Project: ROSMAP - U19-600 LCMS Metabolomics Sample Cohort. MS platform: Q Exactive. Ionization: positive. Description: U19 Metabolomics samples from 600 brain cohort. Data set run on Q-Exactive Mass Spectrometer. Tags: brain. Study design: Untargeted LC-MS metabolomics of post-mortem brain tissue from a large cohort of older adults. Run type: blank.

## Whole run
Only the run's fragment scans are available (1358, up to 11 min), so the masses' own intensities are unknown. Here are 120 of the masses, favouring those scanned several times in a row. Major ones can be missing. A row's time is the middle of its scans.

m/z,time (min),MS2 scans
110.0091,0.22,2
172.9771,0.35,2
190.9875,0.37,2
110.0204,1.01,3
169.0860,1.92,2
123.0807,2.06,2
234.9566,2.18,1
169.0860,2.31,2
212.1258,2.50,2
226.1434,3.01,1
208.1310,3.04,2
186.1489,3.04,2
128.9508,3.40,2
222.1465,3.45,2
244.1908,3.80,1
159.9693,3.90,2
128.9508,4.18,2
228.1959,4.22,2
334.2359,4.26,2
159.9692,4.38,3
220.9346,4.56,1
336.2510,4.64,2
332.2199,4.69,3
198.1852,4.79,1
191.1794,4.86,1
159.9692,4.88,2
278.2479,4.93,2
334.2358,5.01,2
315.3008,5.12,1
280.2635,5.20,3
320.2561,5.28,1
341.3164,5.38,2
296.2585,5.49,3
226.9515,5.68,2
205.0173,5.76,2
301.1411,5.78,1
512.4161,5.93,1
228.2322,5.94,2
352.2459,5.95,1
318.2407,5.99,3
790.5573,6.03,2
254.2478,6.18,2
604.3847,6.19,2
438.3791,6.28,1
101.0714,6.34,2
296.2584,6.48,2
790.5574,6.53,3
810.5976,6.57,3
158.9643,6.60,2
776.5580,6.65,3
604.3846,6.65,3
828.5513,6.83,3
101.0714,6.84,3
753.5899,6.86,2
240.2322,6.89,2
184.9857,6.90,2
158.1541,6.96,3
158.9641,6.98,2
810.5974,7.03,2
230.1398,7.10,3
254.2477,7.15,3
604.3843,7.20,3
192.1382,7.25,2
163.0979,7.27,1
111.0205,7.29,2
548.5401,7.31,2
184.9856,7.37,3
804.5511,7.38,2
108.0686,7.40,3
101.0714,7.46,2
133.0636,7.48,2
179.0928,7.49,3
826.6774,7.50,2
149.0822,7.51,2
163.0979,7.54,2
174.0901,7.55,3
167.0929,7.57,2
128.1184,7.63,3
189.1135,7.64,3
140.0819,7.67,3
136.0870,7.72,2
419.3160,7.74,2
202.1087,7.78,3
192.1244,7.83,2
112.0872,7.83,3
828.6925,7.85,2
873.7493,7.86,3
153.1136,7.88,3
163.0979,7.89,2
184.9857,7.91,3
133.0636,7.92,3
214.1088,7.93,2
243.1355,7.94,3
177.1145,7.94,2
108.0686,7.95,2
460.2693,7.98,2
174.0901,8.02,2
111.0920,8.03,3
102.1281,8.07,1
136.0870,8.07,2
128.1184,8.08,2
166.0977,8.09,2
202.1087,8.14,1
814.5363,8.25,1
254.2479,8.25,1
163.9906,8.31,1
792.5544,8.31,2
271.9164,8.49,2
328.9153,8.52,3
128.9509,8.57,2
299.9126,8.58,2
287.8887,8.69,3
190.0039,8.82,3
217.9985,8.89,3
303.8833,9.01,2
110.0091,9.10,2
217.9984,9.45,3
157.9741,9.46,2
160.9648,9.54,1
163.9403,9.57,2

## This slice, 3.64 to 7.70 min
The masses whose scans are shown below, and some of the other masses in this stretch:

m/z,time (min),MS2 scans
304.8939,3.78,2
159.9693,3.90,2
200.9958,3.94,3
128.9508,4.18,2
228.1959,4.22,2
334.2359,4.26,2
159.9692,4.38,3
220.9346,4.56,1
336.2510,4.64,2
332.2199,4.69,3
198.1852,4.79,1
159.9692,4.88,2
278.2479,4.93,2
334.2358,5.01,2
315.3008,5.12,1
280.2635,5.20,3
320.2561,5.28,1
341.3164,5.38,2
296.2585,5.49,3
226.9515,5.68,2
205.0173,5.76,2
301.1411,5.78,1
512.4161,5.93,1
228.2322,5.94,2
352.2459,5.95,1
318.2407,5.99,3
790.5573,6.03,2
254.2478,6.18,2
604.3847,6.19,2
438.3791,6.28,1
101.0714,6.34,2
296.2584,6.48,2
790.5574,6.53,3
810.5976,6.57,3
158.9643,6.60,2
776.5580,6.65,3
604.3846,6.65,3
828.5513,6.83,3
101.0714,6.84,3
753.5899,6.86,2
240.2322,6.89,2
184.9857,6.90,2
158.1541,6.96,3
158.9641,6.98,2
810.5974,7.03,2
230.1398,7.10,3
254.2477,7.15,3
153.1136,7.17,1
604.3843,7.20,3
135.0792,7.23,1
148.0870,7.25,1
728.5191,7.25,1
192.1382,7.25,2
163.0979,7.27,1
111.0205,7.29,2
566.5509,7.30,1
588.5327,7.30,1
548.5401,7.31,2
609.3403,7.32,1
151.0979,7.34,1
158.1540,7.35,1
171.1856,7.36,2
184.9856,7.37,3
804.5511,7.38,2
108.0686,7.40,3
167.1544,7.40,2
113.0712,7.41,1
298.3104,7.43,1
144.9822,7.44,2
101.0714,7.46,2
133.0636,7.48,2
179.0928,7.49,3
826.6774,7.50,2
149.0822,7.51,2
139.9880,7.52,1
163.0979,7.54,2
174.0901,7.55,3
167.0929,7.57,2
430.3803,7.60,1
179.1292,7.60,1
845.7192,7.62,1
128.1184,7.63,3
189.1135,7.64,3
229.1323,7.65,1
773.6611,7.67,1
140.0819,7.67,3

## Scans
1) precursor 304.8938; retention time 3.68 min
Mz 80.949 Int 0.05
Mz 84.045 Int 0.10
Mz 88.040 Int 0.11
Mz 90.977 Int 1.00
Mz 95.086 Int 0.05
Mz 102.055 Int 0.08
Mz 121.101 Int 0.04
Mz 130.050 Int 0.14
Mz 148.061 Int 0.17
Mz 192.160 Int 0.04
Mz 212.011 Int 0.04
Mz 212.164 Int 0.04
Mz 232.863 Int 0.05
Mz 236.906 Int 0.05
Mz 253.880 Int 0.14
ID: Likely inorganic or metal-containing ion. This scan alone may not settle the call.

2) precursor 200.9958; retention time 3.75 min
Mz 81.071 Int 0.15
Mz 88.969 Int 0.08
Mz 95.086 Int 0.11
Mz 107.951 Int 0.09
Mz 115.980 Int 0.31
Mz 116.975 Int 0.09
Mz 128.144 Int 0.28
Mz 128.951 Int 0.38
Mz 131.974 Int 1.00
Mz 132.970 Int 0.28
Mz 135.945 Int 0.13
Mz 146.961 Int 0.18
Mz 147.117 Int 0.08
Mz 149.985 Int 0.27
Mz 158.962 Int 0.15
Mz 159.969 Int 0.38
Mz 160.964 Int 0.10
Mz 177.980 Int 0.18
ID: Likely inorganic or metal-containing ion.

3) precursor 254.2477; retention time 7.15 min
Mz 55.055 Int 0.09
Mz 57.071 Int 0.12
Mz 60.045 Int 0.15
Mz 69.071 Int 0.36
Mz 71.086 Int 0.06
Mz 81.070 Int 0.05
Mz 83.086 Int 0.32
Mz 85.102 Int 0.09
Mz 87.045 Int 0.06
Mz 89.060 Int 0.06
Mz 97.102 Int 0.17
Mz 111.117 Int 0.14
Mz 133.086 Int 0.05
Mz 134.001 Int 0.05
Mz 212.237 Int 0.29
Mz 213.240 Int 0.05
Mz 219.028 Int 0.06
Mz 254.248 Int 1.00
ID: Ion C16H32NO+, likely [M+H]+ of C16H31NO; structure open.
Annotated peaks: 55.055 C4H7+ | 57.071 C4H9+ | 60.045 C2H6NO+ | 69.071 C5H9+ | 71.086 C5H11+ | 81.070 C6H9+ | 83.086 C6H11+ | 85.102 C6H13+ | 97.102 C7H13+ | 111.117 C8H15+ | 212.237 C14H30N+ (loss of C2H2O) | 254.248 C16H32NO+ (precursor)

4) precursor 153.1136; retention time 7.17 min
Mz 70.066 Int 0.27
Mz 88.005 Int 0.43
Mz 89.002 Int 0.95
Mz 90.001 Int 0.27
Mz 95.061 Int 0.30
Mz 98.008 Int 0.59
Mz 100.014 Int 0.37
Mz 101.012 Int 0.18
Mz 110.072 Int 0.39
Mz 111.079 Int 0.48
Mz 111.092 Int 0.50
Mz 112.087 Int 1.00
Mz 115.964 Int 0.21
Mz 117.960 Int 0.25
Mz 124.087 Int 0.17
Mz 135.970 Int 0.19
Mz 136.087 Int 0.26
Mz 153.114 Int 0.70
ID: Ion formula probably C7H13N4+.
Annotated peaks: 70.066 C4H8N+ (loss of C3H5N3) | 95.061 C5H7N2+ (loss of C2H6N2) | 110.072 C5H8N3+ (loss of C2H5N) | 111.092 C6H11N2+ (loss of CH2N2) | 112.087 C5H10N3+ (loss of C2H3N) | 124.087 C6H10N3+ (loss of CH3N) | 136.087 C7H10N3+ (loss of NH3) | 153.114 C7H13N4+ (precursor)

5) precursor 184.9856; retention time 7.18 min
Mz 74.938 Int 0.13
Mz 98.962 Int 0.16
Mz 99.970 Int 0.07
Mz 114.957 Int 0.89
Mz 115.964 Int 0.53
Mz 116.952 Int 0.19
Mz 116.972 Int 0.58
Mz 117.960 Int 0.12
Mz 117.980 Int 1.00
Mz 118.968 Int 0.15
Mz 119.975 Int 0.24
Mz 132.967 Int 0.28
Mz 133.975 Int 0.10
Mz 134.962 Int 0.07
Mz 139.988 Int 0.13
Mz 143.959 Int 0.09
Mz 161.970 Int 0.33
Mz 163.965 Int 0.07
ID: Likely inorganic or metal-containing ion. This scan alone may not settle the call.

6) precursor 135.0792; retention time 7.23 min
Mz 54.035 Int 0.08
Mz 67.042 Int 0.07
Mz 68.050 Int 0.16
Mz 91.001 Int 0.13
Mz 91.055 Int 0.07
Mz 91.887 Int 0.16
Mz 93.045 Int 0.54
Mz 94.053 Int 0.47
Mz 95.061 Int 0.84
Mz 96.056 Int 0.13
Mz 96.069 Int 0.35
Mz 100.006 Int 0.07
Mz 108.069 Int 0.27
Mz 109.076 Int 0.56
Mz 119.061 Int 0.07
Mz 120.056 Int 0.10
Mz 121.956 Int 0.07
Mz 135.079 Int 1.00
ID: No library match. Formula: undetermined. Mass differences fit HCN to 108.069.

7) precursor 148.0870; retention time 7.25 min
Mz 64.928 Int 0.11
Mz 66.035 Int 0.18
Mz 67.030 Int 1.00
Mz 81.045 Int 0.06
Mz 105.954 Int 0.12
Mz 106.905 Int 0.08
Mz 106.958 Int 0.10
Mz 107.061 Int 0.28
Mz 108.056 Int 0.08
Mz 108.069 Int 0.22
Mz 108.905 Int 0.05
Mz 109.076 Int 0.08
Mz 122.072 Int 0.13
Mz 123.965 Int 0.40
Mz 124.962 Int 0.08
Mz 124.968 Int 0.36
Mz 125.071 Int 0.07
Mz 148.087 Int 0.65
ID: Ion formula probably C8H10N3+.
Annotated peaks: 66.035 C4H4N+ (loss of C4H6N2) | 67.030 C3H3N2+ (loss of C5H7N) | 81.045 C4H5N2+ (loss of C4H5N) | 107.061 C6H7N2+ (loss of C2H3N) | 108.056 C5H6N3+ (loss of C3H4) | 108.069 C6H8N2+• | 109.076 C6H9N2+ (loss of C2HN) | 122.072 C6H8N3+ (loss of C2H2) | 148.087 C8H10N3+ (precursor)
Ranked candidates for C8H9N3 [M+H]+: 5,7-dimethylimidazo[1,2-a]pyrimidine, Cc1cc(C)n2ccnc2n1 (11%) | not listed (89%)

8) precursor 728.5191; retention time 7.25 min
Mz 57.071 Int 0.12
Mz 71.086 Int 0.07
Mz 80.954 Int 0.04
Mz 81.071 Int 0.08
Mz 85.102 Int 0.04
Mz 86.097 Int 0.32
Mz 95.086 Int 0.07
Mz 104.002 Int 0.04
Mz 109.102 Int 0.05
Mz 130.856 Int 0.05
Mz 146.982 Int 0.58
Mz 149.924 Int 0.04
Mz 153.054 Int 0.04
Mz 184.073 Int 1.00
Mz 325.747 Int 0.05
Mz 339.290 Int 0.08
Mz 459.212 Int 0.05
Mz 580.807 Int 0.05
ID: Ion formula probably C38H76NNaO8P+.
Annotated peaks: 57.071 C4H9+ | 71.086 C5H11+ | 81.071 C6H9+ | 85.102 C6H13+ | 86.097 C5H12N+ | 95.086 C7H11+ | 109.102 C8H13+ | 146.982 C2H5NaO4P+ | 153.054 C6H10NaO3+ | 339.290 C21H39O3+ | 459.212 C20H37NaO8P+

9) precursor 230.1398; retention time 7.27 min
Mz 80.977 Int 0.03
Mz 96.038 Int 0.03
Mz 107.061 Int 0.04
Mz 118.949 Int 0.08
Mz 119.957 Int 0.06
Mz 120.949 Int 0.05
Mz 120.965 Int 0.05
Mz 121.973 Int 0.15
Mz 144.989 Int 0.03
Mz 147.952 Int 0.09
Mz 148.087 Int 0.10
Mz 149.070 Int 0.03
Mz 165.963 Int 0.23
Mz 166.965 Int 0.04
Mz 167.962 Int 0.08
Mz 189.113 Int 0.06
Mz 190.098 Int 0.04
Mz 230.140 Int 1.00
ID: Ion formula probably C12H16N5+. This scan alone may not settle the call.

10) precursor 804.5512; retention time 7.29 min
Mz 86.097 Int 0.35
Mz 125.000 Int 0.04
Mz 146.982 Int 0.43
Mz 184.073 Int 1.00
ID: Ion formula probably C44H80NNaO8P+. Class: Glycerophospholipids.
Annotated peaks: 86.097 C5H12N+ | 146.982 C2H5NaO4P+

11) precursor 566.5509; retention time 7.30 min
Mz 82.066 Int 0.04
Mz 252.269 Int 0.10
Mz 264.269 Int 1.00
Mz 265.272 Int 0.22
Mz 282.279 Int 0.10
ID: Lipid: Cer 18:1;O2/18:0 (C36H71NO3, [M+H]+).
Annotated peaks: 82.066 C5H8N+ | 252.269 C17H34N+ | 264.269 C18H34N+ | 282.279 C18H36NO+

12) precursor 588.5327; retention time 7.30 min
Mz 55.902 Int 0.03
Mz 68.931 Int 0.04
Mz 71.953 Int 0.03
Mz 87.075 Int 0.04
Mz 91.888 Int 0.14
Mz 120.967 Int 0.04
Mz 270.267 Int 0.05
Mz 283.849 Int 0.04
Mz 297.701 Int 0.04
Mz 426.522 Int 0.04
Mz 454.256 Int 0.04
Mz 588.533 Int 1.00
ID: Elutes with scan 11, and the two masses fit one molecule, C36H71NO3, as [M+H]+ there and [M+Na]+ here. The ion is then C36H71NNaO3+.

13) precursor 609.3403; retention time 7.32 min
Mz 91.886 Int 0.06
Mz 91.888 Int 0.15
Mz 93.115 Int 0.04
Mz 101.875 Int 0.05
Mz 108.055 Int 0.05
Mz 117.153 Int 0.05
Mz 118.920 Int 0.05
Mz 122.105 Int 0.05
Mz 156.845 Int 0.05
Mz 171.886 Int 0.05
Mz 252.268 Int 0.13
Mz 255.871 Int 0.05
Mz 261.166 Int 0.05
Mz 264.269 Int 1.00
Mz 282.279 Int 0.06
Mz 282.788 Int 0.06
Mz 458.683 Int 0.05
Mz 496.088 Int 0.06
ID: Ion formula C34H50NaO8+; adduct and structure open. Another ion of the same compound would help confirm this. Much of the strong signal is not assigned to this ion.

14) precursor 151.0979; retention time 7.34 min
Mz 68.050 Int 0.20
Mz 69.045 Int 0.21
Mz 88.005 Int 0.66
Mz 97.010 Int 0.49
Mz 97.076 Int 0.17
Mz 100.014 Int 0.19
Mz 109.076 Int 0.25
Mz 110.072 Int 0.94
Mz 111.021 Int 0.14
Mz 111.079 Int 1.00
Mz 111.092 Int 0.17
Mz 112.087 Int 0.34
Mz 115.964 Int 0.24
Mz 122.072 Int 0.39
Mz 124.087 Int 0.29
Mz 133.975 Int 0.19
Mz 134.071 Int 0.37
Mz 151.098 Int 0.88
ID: Ion formula C7H11N4+; adduct and structure open. This scan alone may not settle the call.
Annotated peaks: 68.050 C4H6N+ (loss of C3H5N3) | 69.045 C3H5N2+ (loss of C4H6N2) | 97.076 C5H9N2+ (loss of C2H2N2) | 109.076 C6H9N2+ (loss of CH2N2) | 110.072 C5H8N3+ (loss of C2H3N) | 111.092 C6H11N2+ (loss of CN2) | 112.087 C5H10N3+ (loss of C2HN) | 122.072 C6H8N3+ (loss of CH3N) | 124.087 C6H10N3+ (loss of HCN) | 134.071 C7H8N3+ (loss of NH3) | 151.098 C7H11N4+ (precursor)

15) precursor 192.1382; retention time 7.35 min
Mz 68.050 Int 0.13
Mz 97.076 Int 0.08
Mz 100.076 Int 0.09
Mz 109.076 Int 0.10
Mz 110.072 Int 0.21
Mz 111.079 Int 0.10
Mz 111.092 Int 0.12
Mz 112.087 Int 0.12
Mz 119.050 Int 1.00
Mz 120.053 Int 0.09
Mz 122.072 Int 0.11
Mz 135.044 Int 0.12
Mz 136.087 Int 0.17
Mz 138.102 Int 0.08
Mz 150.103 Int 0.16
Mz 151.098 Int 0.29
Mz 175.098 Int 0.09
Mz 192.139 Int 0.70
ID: Ion C12H18NO+, likely [M+H]+ of C12H17NO; structure open.

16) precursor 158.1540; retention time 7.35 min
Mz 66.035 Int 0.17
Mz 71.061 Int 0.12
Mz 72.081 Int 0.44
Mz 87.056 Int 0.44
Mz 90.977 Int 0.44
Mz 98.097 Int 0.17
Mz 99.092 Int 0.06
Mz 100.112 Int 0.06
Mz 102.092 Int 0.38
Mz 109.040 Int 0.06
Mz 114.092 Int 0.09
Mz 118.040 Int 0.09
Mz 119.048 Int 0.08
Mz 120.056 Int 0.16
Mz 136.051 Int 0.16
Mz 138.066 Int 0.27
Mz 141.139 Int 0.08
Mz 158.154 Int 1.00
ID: Ion C9H20NO+, likely [M+H]+ of C9H19NO; structure open.

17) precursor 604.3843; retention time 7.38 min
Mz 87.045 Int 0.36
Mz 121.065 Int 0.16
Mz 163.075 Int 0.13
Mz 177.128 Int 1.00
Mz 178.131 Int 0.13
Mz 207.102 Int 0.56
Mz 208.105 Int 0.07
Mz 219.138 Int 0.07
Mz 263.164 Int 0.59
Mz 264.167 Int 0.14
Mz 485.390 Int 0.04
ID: Likely Cc1cc(CCC(=O)OCCOCCOCCOC(=O)CCc2cc(C)c(O)c(C(C)(C)C)c2)cc(C(C)(C)C)c1O (C34H50O8, [M+NH4]+). Class: Benzene and substituted derivatives.
Annotated peaks: 87.045 C4H7O2+ | 121.065 C8H9O+ | 163.075 C10H11O2+ | 177.128 C12H17O+ (*Cc1cc(C)c(O)c(C(C)(C)C)c1) | 207.102 C12H15O3+ | 219.138 C14H19O2+ (*C(=O)CCc1cc(C)c(O)c(C(C)(C)C)c1) | 263.164 C16H23O3+ (*CCOC(=O)CCc1cc(C)c(O)c(C(C)(C)C)c1)
Ranked candidates for C34H50O8 [M+NH4]+: Cc1cc(CCC(=O)OCCOCCOCCOC(=O)CCc2cc(C)c(O)c(C(C)(C)C)c2)cc(C(C)(C)C)c1O (85%) | not listed (15%)

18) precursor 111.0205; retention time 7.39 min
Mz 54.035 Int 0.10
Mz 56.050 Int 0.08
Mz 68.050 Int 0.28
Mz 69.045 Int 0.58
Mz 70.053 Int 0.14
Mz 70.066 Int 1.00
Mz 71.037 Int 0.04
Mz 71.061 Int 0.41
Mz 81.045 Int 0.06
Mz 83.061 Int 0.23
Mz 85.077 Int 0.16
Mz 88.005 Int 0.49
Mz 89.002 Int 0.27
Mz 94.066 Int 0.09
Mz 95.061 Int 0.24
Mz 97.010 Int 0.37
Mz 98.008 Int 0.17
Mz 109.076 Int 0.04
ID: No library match. Formula: undetermined.

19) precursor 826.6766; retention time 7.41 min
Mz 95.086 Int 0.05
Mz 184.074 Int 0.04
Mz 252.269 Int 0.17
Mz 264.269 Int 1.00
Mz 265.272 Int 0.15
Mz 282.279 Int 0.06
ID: Likely the lipid HexCer 42:2;O3 (C48H91NO9, [M+H]+).
Annotated peaks: 95.086 C7H11+ | 252.269 C17H34N+ | 264.269 C18H34N+ | 282.279 C18H36NO+

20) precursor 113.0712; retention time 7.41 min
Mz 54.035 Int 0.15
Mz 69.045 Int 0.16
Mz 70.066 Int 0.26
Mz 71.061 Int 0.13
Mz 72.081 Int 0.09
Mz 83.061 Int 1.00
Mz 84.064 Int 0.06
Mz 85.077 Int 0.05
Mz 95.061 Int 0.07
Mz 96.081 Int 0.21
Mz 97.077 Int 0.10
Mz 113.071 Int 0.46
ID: Ion C5H9N2O+, likely [M+H]+ of C5H8N2O; structure open.
Annotated peaks: 54.035 C3H4N+ (loss of C2H5NO) | 69.045 C3H5N2+ (loss of C2H4O) | 70.066 C4H8N+ (loss of HNCO) | 71.061 C3H7N2+ (loss of C2H2O) | 83.061 C4H7N2+ (loss of CH2O) | 85.077 C4H9N2+ (loss of CO) | 95.061 C5H7N2+ (loss of H2O) | 113.071 C5H9N2O+ (precursor)

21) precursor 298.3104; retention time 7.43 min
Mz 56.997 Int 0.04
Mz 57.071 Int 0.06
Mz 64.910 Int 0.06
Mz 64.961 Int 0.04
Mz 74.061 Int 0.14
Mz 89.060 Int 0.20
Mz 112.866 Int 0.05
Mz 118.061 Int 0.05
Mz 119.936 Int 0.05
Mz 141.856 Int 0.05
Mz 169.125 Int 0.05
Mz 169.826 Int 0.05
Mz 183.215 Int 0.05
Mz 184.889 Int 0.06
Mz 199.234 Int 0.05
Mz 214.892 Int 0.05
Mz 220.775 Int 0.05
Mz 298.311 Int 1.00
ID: Ion C19H40NO+, likely [M+H]+ of C19H39NO; structure open.

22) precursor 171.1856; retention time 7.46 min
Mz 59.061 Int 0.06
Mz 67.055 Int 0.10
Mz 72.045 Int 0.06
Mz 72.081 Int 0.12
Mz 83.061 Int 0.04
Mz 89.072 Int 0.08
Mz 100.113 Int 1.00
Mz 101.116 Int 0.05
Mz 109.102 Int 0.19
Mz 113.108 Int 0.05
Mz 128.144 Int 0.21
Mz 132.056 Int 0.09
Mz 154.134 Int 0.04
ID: Ion C10H23N2+, likely [M+H]+ of C10H22N2; structure open.
Annotated peaks: 59.061 C2H7N2+ | 67.055 C5H7+ | 72.081 C4H10N+ (loss of C6H13N) | 100.113 C6H14N+ (loss of C4H9N) | 113.108 C6H13N2+ (loss of C4H10) | 128.144 C8H18N+ (loss of C2H5N)

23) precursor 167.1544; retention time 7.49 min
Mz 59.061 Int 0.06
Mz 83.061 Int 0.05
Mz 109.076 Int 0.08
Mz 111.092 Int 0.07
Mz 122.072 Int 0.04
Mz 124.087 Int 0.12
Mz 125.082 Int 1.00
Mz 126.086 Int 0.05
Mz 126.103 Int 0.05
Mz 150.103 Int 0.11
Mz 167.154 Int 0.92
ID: Ion formula probably C10H19N2+. This spectrum alone may not be enough to confirm it. Much of the strong signal is not assigned to this ion.

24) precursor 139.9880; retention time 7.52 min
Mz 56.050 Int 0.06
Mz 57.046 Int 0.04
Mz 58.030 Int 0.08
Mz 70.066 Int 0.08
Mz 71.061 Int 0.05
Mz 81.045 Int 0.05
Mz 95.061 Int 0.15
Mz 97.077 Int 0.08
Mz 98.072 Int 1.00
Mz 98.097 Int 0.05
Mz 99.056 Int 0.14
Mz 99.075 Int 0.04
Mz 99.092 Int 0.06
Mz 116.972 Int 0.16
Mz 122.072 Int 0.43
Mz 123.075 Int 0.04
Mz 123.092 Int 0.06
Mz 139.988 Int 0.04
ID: Likely inorganic or metal-containing ion. This scan alone may not settle the call.

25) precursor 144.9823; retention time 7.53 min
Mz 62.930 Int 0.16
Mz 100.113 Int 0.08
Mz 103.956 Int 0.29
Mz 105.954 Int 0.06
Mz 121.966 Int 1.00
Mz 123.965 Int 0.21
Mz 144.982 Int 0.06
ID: Likely inorganic or metal-containing ion.

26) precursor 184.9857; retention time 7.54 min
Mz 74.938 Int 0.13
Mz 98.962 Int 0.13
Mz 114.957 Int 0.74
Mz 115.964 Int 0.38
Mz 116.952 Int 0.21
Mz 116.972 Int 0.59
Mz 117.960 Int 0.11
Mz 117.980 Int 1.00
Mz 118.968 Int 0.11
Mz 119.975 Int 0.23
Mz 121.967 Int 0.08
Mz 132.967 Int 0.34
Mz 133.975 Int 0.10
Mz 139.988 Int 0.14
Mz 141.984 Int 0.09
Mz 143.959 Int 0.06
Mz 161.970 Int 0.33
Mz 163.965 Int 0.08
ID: Likely inorganic or metal-containing ion. This scan alone may not settle the call.

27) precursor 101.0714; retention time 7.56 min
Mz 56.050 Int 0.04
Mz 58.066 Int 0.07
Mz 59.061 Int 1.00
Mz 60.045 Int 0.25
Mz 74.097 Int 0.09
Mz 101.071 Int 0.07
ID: Ion C4H9N2O+, likely [M+H]+ of C4H8N2O; structure open.
Annotated peaks: 56.050 C3H6N+ (loss of CH3NO) | 58.066 C3H8N+ (loss of HNCO) | 59.061 C2H7N2+ (loss of C2H2O) | 60.045 C2H6NO+ (loss of C2H3N) | 101.071 C4H9N2O+ (precursor)

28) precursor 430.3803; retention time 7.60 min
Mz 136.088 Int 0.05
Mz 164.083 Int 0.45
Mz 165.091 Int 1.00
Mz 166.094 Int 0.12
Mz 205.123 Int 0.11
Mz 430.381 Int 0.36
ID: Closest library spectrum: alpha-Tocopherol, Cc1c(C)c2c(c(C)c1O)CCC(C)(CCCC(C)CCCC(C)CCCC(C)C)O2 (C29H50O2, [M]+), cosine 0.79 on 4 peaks; too weak to name it. Ranked ion formulas (unconfirmed): C25H53NO2P+, score 0.11.

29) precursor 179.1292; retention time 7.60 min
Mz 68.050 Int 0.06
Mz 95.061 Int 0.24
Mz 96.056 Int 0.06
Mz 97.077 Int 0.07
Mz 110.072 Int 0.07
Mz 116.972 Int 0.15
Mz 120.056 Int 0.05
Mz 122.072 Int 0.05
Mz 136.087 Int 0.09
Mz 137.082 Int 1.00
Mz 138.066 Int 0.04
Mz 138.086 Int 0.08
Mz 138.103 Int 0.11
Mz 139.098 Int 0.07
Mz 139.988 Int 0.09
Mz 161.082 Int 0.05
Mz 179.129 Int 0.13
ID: Ion C9H15N4+, likely [M+H]+ of C9H14N4; structure open.
Annotated peaks: 68.050 C4H6N+ | 95.061 C5H7N2+ (loss of C4H8N2) | 96.056 C4H6N3+ (loss of C5H9N) | 97.077 C5H9N2+ (loss of C4H6N2) | 110.072 C5H8N3+ (loss of C4H7N) | 120.056 C6H6N3+ (loss of C3H9N) | 122.072 C6H8N3+ (loss of C3H7N) | 136.087 C7H10N3+ (loss of C2H5N) | 137.082 C6H9N4+ (loss of C3H6) | 138.103 C7H12N3+ (loss of C2H3N) | 139.098 C6H11N4+ (loss of C3H4) | 179.129 C9H15N4+ (precursor)

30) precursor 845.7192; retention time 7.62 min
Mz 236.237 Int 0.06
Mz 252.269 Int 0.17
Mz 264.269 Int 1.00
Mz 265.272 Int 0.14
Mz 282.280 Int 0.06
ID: Ion formula probably C48H97N2O9+.
Annotated peaks: 252.269 C17H34N+ | 264.269 C18H34N+ | 282.280 C18H36NO+

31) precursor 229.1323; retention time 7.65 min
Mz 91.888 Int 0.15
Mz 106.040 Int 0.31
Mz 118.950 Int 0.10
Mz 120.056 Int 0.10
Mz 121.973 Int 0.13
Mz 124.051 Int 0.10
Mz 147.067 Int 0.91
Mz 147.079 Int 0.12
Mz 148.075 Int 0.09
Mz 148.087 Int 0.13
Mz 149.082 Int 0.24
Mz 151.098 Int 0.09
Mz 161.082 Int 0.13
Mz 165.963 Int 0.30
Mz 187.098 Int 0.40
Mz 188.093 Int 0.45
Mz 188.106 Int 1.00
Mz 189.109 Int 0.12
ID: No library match. Formula: undetermined.

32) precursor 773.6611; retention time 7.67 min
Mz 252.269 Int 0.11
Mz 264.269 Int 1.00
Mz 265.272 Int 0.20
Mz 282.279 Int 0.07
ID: Tentatively the lipid HexCer 38:1;O2 (C44H85NO8, [M+NH4]+).
Annotated peaks: 252.269 C17H34N+ | 264.269 C18H34N+

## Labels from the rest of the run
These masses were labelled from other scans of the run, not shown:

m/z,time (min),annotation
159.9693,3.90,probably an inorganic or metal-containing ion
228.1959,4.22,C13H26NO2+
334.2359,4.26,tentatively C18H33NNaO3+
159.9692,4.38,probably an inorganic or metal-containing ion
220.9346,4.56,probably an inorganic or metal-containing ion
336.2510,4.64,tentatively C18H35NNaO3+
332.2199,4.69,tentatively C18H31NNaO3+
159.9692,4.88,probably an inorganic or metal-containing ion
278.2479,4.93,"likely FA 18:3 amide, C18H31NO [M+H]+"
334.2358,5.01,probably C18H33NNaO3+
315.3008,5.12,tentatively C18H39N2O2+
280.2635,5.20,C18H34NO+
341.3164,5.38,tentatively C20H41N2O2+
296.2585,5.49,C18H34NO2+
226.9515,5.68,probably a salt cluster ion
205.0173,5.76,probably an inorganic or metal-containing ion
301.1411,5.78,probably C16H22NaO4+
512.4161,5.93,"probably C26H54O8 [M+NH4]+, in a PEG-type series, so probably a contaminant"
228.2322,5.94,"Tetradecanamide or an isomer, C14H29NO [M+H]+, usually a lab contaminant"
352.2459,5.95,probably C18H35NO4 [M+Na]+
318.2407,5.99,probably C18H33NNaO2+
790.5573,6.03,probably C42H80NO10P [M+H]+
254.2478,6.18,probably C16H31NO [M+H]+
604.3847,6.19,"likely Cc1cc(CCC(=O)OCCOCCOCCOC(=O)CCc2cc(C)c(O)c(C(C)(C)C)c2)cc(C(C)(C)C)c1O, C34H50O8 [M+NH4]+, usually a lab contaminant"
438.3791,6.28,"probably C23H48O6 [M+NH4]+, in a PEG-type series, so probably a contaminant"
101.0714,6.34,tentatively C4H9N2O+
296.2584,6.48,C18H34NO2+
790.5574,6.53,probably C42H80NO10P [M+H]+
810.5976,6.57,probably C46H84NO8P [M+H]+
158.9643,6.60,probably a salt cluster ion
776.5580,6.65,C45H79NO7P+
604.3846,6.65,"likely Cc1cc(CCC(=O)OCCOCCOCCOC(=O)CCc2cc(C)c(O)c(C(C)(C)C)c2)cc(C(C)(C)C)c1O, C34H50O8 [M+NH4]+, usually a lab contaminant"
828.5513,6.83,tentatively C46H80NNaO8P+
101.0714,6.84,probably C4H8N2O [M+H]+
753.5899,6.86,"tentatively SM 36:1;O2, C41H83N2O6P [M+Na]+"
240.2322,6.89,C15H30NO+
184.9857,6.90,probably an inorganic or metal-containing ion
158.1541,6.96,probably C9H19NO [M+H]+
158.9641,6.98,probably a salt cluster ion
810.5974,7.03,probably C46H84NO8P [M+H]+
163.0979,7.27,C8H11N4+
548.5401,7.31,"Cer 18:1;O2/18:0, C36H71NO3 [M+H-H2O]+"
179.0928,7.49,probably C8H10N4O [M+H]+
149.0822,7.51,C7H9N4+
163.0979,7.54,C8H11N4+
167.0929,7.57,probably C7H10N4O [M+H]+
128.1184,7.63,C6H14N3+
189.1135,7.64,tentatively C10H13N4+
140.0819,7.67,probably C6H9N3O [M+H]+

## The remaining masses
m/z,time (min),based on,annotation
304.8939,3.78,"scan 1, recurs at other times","probably an inorganic or metal-containing ion (perhaps background, or a peak's tail)"
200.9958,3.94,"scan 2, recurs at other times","probably an inorganic or metal-containing ion (perhaps background, or a peak's tail)"
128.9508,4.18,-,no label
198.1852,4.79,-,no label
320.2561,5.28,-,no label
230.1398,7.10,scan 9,tentatively C12H16N5+
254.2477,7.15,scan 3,probably C16H31NO [M+H]+
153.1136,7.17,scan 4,tentatively C7H13N4+
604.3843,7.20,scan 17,"likely Cc1cc(CCC(=O)OCCOCCOCCOC(=O)CCc2cc(C)c(O)c(C(C)(C)C)c2)cc(C(C)(C)C)c1O, C34H50O8 [M+NH4]+, usually a lab contaminant"
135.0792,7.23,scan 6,no label
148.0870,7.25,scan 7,tentatively C8H10N3+
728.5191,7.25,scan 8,tentatively C38H76NNaO8P+
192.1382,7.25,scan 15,probably C12H17NO [M+H]+
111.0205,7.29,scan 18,no label
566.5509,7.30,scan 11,"Cer 18:1;O2/18:0, C36H71NO3 [M+H]+"
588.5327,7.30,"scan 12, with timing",probably [M+Na]+ of the molecule that gives 566.5509 (Cer 18:1;O2/18:0)
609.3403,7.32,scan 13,probably C34H50NaO8+ (the spectrum may be mixed)
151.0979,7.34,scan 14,probably C7H11N4+
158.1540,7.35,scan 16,probably C9H19NO [M+H]+
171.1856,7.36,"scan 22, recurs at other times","probably C10H22N2 [M+H]+ (perhaps background, or a peak's tail)"
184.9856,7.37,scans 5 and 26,probably an inorganic or metal-containing ion
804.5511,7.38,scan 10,tentatively C44H80NNaO8P+
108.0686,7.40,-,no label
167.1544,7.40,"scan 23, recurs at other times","tentatively C10H19N2+ (the spectrum may be mixed) (perhaps background, or a peak's tail)"
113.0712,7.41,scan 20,probably C5H8N2O [M+H]+
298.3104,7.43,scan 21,probably C19H39NO [M+H]+
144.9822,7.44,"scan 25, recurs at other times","probably an inorganic or metal-containing ion (perhaps background, or a peak's tail)"
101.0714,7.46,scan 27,probably C4H8N2O [M+H]+
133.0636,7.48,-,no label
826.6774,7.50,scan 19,"likely HexCer 42:2;O3, C48H91NO9 [M+H]+"
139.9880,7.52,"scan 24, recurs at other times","probably an inorganic or metal-containing ion (perhaps background, or a peak's tail)"
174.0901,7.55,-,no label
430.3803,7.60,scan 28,no label
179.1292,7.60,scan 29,probably C9H14N4 [M+H]+
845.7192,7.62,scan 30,tentatively C48H97N2O9+
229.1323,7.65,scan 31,no label
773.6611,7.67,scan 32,"tentatively HexCer 38:1;O2, C44H85NO8 [M+NH4]+"

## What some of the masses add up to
- At 7.30 min, 2 masses probably come from one molecule, Cer 18:1;O2/18:0 (C36H71NO3): 566.5509 [M+H]+ and 588.5327 [M+Na]+.